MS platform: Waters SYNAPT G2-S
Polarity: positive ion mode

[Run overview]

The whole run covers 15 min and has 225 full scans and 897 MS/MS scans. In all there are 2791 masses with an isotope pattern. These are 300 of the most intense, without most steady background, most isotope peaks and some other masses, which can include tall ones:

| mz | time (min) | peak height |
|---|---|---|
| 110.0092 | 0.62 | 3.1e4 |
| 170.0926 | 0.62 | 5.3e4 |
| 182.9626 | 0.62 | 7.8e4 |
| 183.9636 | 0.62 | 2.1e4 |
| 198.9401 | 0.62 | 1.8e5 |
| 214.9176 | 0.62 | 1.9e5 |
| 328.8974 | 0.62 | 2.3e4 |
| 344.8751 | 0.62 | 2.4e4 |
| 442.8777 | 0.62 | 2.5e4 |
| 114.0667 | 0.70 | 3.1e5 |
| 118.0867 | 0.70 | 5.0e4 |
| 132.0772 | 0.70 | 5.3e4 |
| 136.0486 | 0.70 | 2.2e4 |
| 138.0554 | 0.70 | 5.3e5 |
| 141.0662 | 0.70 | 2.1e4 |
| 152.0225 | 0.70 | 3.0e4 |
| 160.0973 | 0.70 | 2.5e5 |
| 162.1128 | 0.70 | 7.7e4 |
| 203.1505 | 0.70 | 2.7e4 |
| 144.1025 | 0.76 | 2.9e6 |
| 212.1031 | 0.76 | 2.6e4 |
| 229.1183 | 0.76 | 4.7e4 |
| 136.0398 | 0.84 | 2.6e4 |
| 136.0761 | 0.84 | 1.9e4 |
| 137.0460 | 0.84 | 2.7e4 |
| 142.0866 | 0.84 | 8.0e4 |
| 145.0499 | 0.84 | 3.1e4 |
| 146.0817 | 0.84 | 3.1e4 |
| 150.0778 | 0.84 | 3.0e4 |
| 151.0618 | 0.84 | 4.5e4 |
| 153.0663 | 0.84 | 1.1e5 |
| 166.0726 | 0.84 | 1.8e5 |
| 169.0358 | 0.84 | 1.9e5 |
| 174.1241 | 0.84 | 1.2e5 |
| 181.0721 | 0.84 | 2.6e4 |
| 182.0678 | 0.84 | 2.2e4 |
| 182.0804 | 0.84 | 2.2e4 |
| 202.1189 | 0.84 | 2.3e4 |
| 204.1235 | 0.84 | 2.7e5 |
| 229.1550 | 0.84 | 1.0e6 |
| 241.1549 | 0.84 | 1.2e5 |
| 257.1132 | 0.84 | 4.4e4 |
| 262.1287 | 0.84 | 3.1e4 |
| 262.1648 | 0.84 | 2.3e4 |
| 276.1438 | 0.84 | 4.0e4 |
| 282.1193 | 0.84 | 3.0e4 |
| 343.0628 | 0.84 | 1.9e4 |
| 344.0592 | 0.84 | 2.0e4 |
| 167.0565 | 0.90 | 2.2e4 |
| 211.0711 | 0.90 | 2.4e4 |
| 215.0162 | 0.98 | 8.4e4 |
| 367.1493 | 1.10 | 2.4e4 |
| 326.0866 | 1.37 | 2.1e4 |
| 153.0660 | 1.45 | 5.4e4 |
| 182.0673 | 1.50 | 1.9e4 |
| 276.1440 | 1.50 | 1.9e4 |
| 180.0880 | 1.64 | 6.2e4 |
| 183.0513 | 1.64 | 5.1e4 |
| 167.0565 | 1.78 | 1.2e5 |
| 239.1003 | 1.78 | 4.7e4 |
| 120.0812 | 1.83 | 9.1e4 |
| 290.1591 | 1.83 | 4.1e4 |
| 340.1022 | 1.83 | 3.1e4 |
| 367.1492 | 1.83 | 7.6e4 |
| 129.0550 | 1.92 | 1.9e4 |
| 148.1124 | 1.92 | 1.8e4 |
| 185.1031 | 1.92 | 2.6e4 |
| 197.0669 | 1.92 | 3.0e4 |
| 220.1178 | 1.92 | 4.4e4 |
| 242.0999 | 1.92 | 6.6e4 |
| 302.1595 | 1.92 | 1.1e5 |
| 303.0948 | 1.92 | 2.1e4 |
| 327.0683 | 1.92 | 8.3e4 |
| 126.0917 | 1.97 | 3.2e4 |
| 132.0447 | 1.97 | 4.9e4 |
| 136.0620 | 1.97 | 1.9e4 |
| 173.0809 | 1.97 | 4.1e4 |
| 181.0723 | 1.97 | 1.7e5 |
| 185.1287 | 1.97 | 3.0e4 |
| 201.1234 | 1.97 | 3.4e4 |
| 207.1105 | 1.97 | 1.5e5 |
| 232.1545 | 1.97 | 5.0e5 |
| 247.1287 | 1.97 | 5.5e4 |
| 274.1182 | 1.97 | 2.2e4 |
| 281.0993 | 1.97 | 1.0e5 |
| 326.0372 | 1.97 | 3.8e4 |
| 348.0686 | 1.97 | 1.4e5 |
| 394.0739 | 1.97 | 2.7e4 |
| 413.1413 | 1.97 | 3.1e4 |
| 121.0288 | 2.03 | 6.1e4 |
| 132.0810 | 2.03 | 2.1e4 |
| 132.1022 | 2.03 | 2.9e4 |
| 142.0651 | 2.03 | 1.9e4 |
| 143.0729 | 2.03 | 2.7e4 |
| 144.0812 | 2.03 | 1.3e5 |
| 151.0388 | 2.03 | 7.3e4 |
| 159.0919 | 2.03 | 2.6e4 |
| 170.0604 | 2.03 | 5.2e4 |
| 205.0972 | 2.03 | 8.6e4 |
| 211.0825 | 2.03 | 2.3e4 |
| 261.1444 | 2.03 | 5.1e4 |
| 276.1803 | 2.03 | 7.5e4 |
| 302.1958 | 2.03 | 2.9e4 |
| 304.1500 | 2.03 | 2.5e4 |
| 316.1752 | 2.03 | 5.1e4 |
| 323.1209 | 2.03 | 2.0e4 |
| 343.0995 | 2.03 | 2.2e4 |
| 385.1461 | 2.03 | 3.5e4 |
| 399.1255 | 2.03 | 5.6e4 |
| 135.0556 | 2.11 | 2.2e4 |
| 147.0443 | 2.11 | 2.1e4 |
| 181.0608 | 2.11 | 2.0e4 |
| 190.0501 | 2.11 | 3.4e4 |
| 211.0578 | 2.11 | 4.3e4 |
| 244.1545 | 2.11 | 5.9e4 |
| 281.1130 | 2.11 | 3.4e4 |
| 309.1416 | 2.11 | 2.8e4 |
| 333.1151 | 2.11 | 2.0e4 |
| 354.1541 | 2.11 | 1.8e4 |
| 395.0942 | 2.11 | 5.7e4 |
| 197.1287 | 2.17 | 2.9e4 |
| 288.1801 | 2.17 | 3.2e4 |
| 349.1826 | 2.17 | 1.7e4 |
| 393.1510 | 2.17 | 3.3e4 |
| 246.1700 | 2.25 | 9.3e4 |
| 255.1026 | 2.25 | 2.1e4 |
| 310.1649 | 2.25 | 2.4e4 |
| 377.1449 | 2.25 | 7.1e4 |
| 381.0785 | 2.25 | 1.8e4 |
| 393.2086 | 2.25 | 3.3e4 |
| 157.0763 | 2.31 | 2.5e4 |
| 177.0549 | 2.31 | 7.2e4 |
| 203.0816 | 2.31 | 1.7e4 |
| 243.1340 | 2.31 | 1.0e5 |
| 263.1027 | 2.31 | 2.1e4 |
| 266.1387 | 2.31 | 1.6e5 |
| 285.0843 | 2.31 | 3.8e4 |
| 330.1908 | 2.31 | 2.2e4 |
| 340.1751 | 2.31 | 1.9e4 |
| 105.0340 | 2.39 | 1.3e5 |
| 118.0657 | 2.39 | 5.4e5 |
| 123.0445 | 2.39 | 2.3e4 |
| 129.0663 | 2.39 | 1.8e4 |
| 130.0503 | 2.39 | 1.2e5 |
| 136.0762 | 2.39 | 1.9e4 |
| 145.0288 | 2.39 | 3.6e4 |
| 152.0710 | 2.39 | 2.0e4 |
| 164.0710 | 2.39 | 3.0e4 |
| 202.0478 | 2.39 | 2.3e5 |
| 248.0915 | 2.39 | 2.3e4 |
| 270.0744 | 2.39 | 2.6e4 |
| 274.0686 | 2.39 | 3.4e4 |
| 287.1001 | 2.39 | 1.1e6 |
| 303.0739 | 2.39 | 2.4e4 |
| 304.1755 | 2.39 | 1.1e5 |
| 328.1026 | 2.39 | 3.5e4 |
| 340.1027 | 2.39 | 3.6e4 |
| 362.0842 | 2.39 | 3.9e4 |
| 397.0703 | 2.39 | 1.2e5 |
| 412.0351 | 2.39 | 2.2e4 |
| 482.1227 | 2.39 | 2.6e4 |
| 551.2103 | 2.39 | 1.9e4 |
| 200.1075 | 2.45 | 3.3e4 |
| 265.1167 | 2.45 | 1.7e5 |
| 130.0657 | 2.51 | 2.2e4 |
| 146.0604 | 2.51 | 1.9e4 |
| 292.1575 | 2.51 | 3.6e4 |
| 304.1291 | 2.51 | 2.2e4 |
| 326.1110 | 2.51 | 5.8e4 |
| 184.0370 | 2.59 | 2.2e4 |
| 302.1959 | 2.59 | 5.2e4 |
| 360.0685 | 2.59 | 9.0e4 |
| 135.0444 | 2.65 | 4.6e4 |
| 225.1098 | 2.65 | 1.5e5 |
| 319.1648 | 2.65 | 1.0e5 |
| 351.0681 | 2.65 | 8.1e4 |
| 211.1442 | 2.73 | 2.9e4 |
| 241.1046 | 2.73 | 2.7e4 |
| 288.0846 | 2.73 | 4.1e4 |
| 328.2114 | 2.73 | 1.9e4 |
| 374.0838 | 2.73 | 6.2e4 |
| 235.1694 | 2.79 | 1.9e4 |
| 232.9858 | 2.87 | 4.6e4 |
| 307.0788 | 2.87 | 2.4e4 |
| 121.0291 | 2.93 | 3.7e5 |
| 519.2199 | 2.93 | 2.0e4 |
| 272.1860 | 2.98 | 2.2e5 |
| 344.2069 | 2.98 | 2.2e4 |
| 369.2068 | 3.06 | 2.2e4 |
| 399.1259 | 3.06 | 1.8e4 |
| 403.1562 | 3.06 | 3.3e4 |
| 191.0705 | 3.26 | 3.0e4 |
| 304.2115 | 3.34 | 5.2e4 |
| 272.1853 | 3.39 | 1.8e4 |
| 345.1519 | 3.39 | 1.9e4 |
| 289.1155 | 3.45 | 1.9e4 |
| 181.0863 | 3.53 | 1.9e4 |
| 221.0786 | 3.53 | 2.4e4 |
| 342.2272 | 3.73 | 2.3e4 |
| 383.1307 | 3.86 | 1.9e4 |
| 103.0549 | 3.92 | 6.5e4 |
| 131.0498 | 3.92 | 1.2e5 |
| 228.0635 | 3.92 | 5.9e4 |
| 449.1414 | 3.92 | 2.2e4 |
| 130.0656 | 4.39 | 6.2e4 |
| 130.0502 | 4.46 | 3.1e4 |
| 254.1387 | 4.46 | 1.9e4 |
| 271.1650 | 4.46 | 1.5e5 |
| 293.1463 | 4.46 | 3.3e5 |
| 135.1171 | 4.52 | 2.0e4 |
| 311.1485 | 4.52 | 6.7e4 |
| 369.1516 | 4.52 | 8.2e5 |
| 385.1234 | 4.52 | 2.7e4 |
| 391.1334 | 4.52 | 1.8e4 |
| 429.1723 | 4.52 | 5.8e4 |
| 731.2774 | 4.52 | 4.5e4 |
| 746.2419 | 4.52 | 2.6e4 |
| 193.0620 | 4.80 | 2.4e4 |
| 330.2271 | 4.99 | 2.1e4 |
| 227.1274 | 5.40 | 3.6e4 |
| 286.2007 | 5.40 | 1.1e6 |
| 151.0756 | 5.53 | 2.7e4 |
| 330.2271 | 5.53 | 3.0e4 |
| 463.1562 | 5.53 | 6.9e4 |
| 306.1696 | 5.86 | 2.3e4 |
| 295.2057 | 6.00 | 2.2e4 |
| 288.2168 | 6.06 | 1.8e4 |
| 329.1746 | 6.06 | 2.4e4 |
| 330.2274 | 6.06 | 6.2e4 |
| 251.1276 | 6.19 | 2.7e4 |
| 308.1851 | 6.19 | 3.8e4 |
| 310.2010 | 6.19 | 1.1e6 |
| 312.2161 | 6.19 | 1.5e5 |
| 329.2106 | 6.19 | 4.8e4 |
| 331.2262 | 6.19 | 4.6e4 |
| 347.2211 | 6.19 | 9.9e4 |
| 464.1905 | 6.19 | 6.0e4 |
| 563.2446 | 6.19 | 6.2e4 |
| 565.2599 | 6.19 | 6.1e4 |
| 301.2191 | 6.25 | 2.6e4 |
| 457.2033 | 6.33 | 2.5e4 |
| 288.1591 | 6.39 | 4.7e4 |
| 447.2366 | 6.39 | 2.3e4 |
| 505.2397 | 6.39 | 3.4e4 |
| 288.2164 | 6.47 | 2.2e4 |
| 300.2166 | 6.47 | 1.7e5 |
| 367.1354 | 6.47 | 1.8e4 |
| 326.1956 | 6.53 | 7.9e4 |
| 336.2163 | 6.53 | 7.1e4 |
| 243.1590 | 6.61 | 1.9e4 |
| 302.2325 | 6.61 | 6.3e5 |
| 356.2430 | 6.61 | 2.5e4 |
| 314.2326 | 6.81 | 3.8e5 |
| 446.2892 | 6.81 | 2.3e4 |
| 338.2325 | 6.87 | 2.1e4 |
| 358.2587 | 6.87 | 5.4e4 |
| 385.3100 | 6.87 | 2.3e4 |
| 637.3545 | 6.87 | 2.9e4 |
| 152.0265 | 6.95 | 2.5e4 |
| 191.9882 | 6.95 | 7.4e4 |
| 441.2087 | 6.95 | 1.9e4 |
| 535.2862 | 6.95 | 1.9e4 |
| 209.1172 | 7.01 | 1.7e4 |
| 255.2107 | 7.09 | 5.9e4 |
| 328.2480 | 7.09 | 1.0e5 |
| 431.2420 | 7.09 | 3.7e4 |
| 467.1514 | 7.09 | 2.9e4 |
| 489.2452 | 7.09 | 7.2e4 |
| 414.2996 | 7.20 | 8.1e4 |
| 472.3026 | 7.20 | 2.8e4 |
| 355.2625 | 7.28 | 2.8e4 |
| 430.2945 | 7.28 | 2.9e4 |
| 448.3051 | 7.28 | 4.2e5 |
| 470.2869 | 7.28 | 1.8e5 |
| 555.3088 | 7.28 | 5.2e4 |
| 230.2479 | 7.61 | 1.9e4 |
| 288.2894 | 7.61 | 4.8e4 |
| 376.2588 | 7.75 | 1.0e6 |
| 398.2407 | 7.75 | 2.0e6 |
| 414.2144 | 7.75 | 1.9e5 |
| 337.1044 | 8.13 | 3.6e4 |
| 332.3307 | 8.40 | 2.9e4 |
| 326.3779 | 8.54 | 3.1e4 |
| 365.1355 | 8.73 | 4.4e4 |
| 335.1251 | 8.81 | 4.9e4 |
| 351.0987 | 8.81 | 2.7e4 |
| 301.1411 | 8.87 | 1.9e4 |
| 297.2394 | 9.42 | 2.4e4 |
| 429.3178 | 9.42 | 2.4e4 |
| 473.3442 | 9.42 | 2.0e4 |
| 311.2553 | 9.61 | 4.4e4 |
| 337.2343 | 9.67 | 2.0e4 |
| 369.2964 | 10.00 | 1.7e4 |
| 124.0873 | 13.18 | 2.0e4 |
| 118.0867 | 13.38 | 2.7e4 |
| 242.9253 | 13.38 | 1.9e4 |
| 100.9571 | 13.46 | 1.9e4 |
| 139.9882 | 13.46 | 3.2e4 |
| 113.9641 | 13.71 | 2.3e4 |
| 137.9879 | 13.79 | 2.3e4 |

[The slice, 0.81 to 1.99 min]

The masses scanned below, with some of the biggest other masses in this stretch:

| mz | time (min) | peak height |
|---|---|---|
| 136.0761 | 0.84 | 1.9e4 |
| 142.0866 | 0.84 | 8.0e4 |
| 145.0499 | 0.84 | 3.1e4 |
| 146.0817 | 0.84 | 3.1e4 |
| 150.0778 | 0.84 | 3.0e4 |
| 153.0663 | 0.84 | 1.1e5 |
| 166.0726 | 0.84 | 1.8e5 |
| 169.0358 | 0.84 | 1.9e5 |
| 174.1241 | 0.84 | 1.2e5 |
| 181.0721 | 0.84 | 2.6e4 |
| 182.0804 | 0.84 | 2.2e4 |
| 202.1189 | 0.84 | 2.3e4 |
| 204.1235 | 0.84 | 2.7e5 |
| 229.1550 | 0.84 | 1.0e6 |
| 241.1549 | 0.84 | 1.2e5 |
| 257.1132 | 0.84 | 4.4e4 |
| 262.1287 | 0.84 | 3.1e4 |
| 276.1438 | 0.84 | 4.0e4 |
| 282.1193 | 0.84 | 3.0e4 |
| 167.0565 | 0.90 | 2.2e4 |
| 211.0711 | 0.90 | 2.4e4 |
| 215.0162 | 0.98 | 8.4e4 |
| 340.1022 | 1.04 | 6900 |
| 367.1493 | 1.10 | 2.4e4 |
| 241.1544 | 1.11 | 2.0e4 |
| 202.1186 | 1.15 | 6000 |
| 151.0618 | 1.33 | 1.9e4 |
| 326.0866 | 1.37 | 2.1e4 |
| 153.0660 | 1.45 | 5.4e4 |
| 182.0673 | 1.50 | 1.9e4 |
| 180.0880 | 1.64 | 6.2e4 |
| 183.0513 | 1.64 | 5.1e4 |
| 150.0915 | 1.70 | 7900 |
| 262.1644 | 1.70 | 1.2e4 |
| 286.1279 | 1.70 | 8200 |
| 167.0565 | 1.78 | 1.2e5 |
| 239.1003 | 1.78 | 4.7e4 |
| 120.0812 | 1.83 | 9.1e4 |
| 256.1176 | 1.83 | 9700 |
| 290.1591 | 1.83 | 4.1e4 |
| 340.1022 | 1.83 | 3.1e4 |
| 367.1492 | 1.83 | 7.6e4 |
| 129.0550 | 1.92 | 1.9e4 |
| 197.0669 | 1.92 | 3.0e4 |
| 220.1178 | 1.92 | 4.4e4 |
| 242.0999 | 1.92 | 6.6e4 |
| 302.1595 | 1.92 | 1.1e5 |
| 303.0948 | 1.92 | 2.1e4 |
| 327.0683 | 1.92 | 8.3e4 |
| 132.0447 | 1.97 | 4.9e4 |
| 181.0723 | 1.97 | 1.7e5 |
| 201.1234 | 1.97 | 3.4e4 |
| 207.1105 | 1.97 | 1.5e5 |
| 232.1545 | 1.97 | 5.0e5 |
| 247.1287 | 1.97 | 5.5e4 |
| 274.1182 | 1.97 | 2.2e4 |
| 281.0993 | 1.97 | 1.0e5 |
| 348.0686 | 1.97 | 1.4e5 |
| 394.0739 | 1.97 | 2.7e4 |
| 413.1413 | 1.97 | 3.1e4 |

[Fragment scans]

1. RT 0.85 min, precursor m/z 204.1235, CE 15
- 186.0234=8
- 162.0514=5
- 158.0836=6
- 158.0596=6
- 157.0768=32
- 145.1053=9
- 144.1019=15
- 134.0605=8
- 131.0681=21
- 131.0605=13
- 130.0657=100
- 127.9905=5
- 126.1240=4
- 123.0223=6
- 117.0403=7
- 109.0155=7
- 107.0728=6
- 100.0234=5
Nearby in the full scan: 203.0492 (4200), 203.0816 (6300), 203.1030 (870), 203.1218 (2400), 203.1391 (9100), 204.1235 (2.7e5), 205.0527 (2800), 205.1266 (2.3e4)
Ion formula probably C9H18NO4+. This scan alone may not settle the call.

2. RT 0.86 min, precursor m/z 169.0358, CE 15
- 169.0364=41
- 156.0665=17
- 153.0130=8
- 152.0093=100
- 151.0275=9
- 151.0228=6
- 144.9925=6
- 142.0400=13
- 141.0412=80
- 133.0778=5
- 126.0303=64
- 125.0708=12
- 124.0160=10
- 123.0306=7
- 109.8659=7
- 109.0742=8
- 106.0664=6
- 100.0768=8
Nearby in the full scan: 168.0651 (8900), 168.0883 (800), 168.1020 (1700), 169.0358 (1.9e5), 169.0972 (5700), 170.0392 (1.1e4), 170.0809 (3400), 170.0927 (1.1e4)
Tentatively Uric acid, O=c1[nH]c(=O)c2[nH]c(O)nc2[nH]1 (C5H4N4O3, [M+H]+). Confidence 0.61.
Structure candidates for C5H4N4O3 [M+H]+, most likely first:
  Uric acid, O=c1[nH]c(=O)c2[nH]c(O)nc2[nH]1 (61%)
  2,4-dihydro-1H-pyrazolo[4,3-d]pyrimidine-3,5,7-trione, O=c1[nH]c(=O)c2[nH][nH]c(=O)c2[nH]1 (4%)
  not listed (35%)
Peak assignments:
  123.0306: C4H3N4O+ (loss of CH2O2)
  126.0303: C4H4N3O2+ (loss of HNCO)
  141.0412: C4H5N4O2+ (loss of CO)
  169.0364: C5H5N4O3+ precursor

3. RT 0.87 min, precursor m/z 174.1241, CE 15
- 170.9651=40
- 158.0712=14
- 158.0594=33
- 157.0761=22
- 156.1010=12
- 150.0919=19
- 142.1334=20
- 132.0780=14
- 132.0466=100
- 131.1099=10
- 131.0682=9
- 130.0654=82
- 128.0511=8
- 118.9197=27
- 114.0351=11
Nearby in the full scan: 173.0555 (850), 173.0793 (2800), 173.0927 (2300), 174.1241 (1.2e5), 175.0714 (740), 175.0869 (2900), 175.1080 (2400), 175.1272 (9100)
Neutral losses: C3H6 to 132.0780. Formula: undetermined. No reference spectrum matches.

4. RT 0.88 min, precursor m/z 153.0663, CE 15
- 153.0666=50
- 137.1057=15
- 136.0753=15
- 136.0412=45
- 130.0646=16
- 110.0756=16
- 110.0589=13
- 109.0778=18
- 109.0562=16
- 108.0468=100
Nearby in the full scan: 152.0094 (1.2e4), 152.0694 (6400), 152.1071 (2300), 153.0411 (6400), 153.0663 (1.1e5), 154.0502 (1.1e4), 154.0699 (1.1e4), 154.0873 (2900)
C7H9N2O2+; most likely C7H8N2O2 as [M+H]+. No structure assigned. Much of the strong signal is not assigned to this ion.

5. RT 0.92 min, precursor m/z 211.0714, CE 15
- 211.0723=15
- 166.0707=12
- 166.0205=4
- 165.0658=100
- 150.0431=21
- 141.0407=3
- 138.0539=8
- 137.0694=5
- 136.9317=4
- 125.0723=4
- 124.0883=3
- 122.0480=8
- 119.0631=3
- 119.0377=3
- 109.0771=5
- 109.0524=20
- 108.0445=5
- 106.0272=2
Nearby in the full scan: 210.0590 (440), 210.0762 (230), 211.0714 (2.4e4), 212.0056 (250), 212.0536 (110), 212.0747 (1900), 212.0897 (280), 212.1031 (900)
Tentatively 2-[(1-methyl-6-oxopyridine-3-carbonyl)amino]acetic acid, Cn1cc(C(=O)NCC(=O)O)ccc1=O (C9H10N2O4, [M+H]+). Confidence 0.60.
Structure candidates for C9H10N2O4 [M+H]+, most likely first:
  2-[(1-methyl-6-oxopyridine-3-carbonyl)amino]acetic acid, Cn1cc(C(=O)NCC(=O)O)ccc1=O (60%)
  not listed (40%)
Peak assignments:
  108.0445: C6H6NO+
  109.0771: C6H9N2+
  125.0723: C6H9N2O+ (loss of C3H2O3)
  138.0539: C7H8NO2+ (loss of C2H3NO2)
  165.0658: C8H9N2O2+ (loss of CH2O2)
  211.0723: C9H11N2O4+ precursor

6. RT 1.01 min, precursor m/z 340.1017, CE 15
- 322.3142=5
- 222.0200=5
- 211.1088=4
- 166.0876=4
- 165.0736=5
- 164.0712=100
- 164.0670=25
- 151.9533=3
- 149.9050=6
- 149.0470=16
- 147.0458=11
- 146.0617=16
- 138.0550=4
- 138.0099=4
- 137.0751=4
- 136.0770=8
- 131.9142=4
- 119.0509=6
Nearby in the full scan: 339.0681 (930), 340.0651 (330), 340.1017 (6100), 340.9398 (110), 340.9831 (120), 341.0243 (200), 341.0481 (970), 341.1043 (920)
C15H18NO8+; most likely C15H17NO8 as [M+H]+. No structure assigned. This scan alone may not settle the call. Confidence 0.79.
Peak assignments:
  136.0770: C8H10NO+
  138.0550: C7H8NO2+
  164.0712: C9H10NO2+
  166.0876: C9H12NO2+

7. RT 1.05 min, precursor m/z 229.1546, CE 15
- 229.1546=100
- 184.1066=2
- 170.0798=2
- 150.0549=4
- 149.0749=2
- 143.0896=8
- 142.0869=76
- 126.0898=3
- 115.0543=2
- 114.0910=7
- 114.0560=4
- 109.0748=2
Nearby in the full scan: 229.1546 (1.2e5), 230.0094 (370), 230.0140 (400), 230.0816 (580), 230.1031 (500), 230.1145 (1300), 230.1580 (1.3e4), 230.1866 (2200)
Tentatively Tmap, CC(C(=O)N1CCCC1C(=O)[O-])[N+](C)(C)C (C11H21N2O3, [M]+). Confidence 0.66.
Structure candidates, most likely first:
  Tmap, CC(C(=O)N1CCCC1C(=O)[O-])[N+](C)(C)C as [M]+ (66%)
  C[N+](C)(C)CCC(=O)N1CCCC1C(=O)O as [M]+ (in silico) (3%)
  not listed (31%)
Peak assignments:
  114.0560: C5H8NO2+
  114.0910: C6H12NO+
  142.0869: C7H12NO2+ (loss of C4H9NO)
  229.1546: C11H21N2O3+ precursor

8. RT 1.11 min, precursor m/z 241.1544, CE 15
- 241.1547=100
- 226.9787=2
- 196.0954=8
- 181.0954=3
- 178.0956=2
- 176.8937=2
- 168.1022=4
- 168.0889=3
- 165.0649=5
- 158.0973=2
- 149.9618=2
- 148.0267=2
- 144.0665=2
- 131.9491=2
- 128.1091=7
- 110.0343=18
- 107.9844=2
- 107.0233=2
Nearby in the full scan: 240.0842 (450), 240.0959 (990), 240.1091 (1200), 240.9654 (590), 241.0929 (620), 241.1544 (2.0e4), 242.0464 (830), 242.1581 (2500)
Ion formula probably C12H21N2O3+. This scan alone may not settle the call.

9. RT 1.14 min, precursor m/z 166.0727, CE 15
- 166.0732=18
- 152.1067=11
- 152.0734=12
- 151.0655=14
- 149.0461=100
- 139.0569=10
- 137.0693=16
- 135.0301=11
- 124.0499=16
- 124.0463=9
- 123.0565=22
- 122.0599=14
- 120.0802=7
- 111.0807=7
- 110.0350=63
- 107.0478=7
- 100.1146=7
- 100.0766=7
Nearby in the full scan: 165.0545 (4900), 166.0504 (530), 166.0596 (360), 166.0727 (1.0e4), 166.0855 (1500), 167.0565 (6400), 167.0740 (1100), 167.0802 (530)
C6H8N5O+; most likely C6H7N5O as [M+H]+. No structure assigned. Confidence 0.87.
Structure candidates for C6H7N5O [M+H]+, most likely first:
  1-Methylguanine, Cn1c(N)nc2nc[nH]c2c1=O (34%)
  2-amino-4a,7-dihydro-3H-pteridin-4-one, NC1=NC2=NCC=NC2C(=O)N1 (5%)
  O6-MeG, COc1nc(N)nc2nc[nH]c12 (5%)
  7-MeG, Cn1cnc2nc(N)nc(O)c21 (5%)
  not listed (51%)
Peak assignments:
  110.0350: C4H4N3O+ (loss of C2H4N2)
  124.0499: C5H6N3O+ (loss of CH2N2)
  135.0301: C5H3N4O+ (loss of CH5N)
  149.0461: C6H5N4O+ (loss of NH3)
  166.0732: C6H8N5O+ precursor

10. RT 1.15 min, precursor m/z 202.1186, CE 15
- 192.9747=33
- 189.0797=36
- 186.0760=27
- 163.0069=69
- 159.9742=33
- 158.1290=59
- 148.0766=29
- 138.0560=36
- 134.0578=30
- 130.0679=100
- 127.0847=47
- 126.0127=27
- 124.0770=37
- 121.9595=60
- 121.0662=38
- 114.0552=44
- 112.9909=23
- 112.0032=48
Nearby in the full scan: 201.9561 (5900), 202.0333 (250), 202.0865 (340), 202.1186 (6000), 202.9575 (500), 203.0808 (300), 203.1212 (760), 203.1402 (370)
Neutral losses: CO2 to 158.1290. Small ions: 124.0770 C7H10NO+, 114.0552 C5H8NO2+. Formula: undetermined. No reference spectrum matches. The spectrum may be mixed.

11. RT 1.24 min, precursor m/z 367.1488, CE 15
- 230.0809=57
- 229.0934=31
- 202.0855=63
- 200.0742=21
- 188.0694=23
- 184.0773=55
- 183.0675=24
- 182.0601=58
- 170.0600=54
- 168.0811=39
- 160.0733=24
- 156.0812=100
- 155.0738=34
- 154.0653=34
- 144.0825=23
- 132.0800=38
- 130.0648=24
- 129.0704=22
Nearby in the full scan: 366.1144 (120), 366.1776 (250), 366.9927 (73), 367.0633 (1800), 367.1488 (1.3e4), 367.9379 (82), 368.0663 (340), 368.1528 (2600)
Composition C17H23N2O7+; not identified further. Confidence 1.00.
Peak assignments:
  129.0704: C10H9+
  130.0648: C9H8N+
  132.0800: C9H10N+
  154.0653: C11H8N+
  156.0812: C11H10N+
  168.0811: C12H10N+
  170.0600: C11H8NO+
  182.0601: C12H8NO+
  184.0773: C12H10NO+
  188.0694: C11H10NO2+
  202.0855: C12H12NO2+
  230.0809: C13H12NO3+

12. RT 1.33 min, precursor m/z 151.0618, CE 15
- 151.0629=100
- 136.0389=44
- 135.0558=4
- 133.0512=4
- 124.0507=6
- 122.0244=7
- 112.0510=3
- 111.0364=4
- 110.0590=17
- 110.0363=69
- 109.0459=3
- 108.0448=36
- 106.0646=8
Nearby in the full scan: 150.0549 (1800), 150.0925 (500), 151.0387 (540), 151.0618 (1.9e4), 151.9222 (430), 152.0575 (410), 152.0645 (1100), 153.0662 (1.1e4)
Composition C6H7N4O+; not identified further. Confidence 0.99.
Peak assignments:
  110.0363: C4H4N3O+ (loss of C2H3N)
  112.0510: C4H6N3O+ (loss of C2HN)
  124.0507: C5H6N3O+ (loss of HCN)
  133.0512: C6H5N4+ (loss of H2O)
  151.0629: C6H7N4O+ precursor

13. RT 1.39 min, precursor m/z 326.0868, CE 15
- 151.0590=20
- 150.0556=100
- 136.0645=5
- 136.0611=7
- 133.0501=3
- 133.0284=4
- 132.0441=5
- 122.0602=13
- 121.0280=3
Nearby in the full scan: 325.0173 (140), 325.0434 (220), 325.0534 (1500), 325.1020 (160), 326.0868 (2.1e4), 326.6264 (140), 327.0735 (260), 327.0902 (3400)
C14H16NO8+; most likely C14H15NO8 as [M+H]+. No structure assigned. Confidence 0.92. Likely class: Organooxygen compounds.
Peak assignments:
  122.0602: C7H8NO+
  132.0441: C8H6NO+
  133.0284: C8H5O2+
  136.0611: C4H10NO4+
  150.0556: C8H8NO2+

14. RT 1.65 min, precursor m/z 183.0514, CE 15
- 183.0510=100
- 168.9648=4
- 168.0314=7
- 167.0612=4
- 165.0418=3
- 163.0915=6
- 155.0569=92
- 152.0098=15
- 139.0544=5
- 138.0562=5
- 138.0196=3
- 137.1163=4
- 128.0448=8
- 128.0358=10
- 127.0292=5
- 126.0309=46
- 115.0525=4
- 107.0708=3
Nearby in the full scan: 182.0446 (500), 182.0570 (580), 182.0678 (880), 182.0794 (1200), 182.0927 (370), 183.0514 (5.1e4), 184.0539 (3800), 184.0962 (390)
C6H7N4O3+; most likely C6H6N4O3 as [M+H]+. No structure assigned. Confidence 0.94.
Structure candidates for C6H6N4O3 [M+H]+, most likely first:
  1-methyluric acid, Cn1c(=O)[nH]c2[nH]c(=O)[nH]c2c1=O (35%)
  3-methyl-4,9-dihydropurine-2,6,8-trione, CN1C(=O)NC(=O)C2=NC(=O)NC21 (28%)
  CN1C(=O)NC(=N)C(=NC=O)C1=O (17%)
  2-methoxy-7,9-dihydro-1H-purine-6,8-dione, COc1nc2[nH]c(=O)[nH]c2c(=O)[nH]1 (8%)
  not listed (12%)
Peak assignments:
  126.0309: C4H4N3O2+ (loss of C2H3NO)
  128.0448: C4H6N3O2+ (loss of C2HNO)
  155.0569: C5H7N4O2+ (loss of CO)
  183.0510: C6H7N4O3+ precursor

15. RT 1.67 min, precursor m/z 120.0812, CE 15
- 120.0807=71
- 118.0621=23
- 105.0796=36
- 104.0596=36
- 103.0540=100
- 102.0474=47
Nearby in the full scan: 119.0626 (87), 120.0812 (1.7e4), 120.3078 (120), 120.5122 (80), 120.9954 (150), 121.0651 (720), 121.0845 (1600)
Composition C8H10N+; not identified further. Confidence 0.97.
Peak assignments:
  103.0540: C8H7+ (loss of NH3)
  120.0807: C8H10N+ precursor

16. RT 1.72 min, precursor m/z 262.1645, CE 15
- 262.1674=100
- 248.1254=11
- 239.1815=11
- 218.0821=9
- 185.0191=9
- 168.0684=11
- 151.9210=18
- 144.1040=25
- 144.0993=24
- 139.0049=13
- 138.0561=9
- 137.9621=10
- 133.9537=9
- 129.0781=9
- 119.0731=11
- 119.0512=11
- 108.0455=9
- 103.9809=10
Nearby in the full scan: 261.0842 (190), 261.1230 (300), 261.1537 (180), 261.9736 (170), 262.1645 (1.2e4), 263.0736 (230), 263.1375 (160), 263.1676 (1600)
Formula: undetermined. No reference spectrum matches.

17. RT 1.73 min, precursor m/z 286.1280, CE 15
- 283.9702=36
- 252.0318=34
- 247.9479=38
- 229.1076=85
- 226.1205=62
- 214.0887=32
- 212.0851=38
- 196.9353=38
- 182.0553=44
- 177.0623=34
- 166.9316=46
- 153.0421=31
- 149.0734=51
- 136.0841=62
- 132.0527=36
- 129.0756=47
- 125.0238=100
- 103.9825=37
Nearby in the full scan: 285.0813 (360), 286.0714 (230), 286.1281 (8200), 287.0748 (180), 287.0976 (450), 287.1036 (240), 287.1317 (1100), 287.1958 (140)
Ion formula probably C13H20NO6+. This scan alone may not settle the call. Much of the strong signal is not assigned to this ion.

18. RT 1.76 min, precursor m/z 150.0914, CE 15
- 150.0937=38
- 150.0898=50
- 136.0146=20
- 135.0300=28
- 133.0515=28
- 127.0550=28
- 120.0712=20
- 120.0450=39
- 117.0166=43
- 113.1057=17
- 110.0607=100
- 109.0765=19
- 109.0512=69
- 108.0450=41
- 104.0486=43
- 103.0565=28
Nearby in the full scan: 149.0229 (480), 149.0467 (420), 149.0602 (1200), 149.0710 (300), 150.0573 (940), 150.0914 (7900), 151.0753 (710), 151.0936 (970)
Composition C9H12NO+; not identified further. Confidence 0.94.
Structure candidates for C9H11NO [M+H]+, most likely first:
  4-(prop-2-enylamino)phenol, C=CCNc1ccc(O)cc1 (10%)
  4-(propan-2-ylideneamino)phenol, CC(C)=Nc1ccc(O)cc1 (6%)
  not listed (84%)
Peak assignments:
  104.0486: C7H6N+ (loss of C2H6O)
  108.0450: C6H6NO+ (loss of C3H6)
  110.0607: C6H8NO+ (loss of C3H4)
  120.0450: C7H6NO+ (loss of C2H6)
  150.0898: C9H12NO+ precursor

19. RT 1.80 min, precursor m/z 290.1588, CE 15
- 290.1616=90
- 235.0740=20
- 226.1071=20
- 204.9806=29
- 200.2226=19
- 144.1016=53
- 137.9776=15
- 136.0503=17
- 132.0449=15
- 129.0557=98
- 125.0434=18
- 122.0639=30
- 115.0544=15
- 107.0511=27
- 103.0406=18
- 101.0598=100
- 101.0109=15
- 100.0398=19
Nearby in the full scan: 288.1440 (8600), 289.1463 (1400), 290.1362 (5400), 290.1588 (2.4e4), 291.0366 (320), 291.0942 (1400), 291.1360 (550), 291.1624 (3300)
Ion formula probably C13H24NO6+. This scan alone may not settle the call. Confidence 0.80.
Peak assignments:
  100.0398: C4H6NO2+
  101.0598: C5H9O2+
  115.0544: C9H7+
  125.0434: C3H9O5+
  129.0557: C6H9O3+
  132.0449: C8H6NO+
  144.1016: C7H14NO2+
  226.1071: C11H16NO4+
  290.1616: C13H24NO6+ precursor

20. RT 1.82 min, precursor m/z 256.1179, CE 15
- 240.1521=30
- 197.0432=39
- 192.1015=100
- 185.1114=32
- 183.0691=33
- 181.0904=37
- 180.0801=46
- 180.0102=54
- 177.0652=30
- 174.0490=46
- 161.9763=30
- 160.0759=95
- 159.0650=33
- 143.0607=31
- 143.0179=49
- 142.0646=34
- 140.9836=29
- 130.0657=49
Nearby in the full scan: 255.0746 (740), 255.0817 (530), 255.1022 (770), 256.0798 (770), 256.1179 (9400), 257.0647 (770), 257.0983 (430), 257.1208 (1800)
Neutral losses: C3H9N to 197.0432, CH2O2 + H2O to 192.1015. Small ions: 130.0657 C9H8N+. Often a marker: 130.0657 (indole methylene); isomers are possible. Formula: undetermined. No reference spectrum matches.

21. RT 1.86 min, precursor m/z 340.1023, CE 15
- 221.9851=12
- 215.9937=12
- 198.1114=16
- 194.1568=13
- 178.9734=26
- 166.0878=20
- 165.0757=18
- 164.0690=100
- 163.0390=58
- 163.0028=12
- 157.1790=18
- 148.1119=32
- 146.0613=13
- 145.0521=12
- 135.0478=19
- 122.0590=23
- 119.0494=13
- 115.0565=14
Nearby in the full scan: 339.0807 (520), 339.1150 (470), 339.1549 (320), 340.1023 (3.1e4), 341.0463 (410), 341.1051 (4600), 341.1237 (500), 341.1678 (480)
Ion formula probably C15H18NO8+. Confidence 0.58.
Peak assignments:
  119.0494: C8H7O+
  122.0590: C7H8NO+
  146.0613: C9H8NO+
  148.1119: C10H14N+
  163.0390: C9H7O3+
  165.0757: C6H13O5+
  166.0878: C9H12NO2+

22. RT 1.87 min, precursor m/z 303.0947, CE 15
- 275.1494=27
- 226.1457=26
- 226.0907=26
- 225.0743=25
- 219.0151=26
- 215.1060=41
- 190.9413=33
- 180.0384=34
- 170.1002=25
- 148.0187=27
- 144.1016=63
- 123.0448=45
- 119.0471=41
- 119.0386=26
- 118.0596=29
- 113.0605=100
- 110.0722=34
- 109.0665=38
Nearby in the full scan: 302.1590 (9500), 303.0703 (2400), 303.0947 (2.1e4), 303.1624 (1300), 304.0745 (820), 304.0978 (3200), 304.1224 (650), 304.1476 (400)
Ion formula probably C13H16N2NaO5+. Another ion of the same compound would help confirm this. Confidence 0.71.
Peak assignments:
  113.0605: C6H9O2+
  119.0471: C6H8NaO+
  123.0448: C7H7O2+
  144.1016: C7H14NO2+
  215.1060: C12H16NaO2+ (loss of CN2O3)

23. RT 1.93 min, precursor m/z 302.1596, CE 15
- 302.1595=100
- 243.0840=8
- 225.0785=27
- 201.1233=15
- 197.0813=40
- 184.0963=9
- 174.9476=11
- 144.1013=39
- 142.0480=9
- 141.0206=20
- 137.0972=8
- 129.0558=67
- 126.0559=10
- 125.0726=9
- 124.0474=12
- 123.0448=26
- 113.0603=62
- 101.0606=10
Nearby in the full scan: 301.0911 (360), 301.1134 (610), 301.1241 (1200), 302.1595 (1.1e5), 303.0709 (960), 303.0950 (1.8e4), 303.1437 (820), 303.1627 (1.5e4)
Ion formula probably C14H24NO6+. This scan alone may not settle the call. Confidence 0.80.
Peak assignments:
  101.0606: C5H9O2+
  113.0603: C6H9O2+
  123.0448: C7H7O2+
  126.0559: C6H8NO2+
  129.0558: C6H9O3+
  137.0972: C9H13O+
  144.1013: C7H14NO2+
  184.0963: C9H14NO3+
  197.0813: C10H13O4+
  302.1595: C14H24NO6+ precursor

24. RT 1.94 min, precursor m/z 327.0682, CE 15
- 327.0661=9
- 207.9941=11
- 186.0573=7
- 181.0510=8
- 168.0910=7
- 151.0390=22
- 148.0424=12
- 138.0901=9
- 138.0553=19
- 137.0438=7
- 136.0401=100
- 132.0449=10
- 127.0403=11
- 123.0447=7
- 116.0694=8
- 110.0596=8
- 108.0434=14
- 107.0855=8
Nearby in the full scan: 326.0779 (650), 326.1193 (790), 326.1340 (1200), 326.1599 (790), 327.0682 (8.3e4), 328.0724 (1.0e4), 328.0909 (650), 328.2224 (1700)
Small ions: 116.0694 C5H10NO2+, 107.0855 C8H11+. Formula: undetermined. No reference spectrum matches.

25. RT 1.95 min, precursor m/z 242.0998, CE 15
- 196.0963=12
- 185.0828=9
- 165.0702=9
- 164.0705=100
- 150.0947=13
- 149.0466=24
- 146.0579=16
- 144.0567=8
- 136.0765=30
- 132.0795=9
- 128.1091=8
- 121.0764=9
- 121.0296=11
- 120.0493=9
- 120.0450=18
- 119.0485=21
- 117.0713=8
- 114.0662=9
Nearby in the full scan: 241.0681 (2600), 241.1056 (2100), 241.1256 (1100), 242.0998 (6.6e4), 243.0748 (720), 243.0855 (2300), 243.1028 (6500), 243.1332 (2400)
Likely pantothenic acid, CC(C)(CO)C(O)C(=O)NCCC(=O)O (C9H17NO5, [M+Na]+). Another ion of the same compound would help confirm this. Confidence 0.75.
Peak assignments:
  117.0713: C9H9+
  119.0485: C8H7O+
  120.0450: C7H6NO+
  121.0296: C7H5O2+
  132.0795: C7H11NNa+
  136.0765: C8H10NO+
  164.0705: C9H10NO2+
  196.0963: C8H15NNaO3+ (loss of CH2O2)

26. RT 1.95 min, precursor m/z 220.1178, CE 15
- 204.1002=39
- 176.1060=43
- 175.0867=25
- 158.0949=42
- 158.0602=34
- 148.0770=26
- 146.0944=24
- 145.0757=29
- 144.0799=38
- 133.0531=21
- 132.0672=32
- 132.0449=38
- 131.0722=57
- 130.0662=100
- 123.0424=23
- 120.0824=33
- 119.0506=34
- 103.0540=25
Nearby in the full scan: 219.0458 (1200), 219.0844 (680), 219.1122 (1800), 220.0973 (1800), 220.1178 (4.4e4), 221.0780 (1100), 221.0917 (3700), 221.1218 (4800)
Elutes with scan 25, and together they fit one molecule, C9H17NO5, as [M+Na]+ there and [M+H]+ here. Likely pantothenic acid, CC(C)(CO)C(O)C(=O)NCCC(=O)O (C9H17NO5, [M+H]+). This scan alone may not settle the call. Confidence 0.75.
Structure candidates for C9H17NO5 [M+H]+, most likely first:
  pantothenic acid, CC(C)(CO)C(O)C(=O)NCCC(=O)O (75%)
  3-[(2,4-dihydroxy-4-methylpentanoyl)amino]propanoic acid, CC(C)(O)CC(O)C(=O)NCCC(=O)O (3%)
  not listed (22%)
Peak assignments:
  103.0540: C8H7+
  119.0506: C8H7O+
  130.0662: C9H8N+
  132.0449: C8H6NO+
  148.0770: C9H10NO+

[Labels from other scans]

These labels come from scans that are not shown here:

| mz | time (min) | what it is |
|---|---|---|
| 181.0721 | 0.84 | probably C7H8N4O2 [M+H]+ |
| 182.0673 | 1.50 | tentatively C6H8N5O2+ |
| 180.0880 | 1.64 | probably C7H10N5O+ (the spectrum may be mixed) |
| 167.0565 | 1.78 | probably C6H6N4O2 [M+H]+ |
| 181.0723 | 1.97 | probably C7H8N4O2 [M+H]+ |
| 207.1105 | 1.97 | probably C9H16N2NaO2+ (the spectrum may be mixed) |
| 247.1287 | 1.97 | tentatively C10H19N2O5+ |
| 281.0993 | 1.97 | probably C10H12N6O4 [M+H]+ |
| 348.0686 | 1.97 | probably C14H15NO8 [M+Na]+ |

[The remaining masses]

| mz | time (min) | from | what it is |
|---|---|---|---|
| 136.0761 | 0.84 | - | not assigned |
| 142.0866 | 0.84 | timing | probably an in-source fragment of the molecule that gives 229.1550 (tentatively Tmap) |
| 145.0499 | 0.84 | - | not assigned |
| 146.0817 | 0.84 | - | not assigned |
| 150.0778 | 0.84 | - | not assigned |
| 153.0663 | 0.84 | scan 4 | probably C7H8N2O2 [M+H]+ (the spectrum may be mixed) |
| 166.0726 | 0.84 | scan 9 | probably C6H7N5O [M+H]+ |
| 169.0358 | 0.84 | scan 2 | tentatively Uric acid, C5H4N4O3 [M+H]+ |
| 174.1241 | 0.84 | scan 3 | not assigned |
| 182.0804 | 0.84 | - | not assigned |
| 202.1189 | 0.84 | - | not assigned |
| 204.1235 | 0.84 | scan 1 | tentatively C9H18NO4+ |
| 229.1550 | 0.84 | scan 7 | tentatively Tmap, C11H21N2O3 [M]+ |
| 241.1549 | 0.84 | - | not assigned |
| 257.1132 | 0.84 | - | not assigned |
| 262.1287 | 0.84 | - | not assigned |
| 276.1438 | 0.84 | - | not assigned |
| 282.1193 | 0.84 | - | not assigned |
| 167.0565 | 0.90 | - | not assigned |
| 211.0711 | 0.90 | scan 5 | tentatively 2-[(1-methyl-6-oxopyridine-3-carbonyl)amino]acetic acid, C9H10N2O4 [M+H]+ |
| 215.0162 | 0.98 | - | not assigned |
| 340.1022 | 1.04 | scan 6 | probably C15H17NO8 [M+H]+ |
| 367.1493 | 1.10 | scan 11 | C17H23N2O7+ |
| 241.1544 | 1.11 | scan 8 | tentatively C12H21N2O3+ |
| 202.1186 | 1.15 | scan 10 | not assigned |
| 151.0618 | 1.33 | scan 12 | C6H7N4O+ |
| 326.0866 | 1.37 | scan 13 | probably C14H15NO8 [M+H]+ |
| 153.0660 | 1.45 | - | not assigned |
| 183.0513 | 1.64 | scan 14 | probably C6H6N4O3 [M+H]+ |
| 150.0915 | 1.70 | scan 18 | C9H12NO+ |
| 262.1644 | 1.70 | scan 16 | not assigned |
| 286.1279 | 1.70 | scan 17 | tentatively C13H20NO6+ (the spectrum may be mixed) |
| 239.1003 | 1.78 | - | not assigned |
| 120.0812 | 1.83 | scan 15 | C8H10N+ |
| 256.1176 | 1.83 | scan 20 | not assigned |
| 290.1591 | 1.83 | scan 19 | tentatively C13H24NO6+ |
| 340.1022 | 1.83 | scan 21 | tentatively C15H18NO8+ |
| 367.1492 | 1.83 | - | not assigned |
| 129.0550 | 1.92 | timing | probably an in-source fragment of the molecule that gives 302.1595 (tentatively C14H24NO6+) |
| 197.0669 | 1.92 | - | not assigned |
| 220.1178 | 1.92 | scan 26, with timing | probably [M+H]+ of the molecule that gives 242.0999 (likely pantothenic acid) |
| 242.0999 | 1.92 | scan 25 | likely pantothenic acid, C9H17NO5 [M+Na]+ |
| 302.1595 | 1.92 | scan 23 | tentatively C14H24NO6+ |
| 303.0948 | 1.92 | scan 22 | tentatively C13H16N2NaO5+ |
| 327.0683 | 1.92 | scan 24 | not assigned |
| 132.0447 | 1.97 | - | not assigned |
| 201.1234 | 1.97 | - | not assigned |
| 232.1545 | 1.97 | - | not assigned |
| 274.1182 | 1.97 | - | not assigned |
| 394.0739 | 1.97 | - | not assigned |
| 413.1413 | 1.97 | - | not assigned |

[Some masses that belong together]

- At 0.84 min, 2 masses probably come from one molecule, tentatively Tmap (C11H21N2O3): 229.1550 [M]+ and 142.0866 fragment.
- At 1.92 min, 2 masses probably come from one molecule, likely pantothenic acid (C9H17NO5): 242.0999 [M+Na]+ and 220.1178 [M+H]+.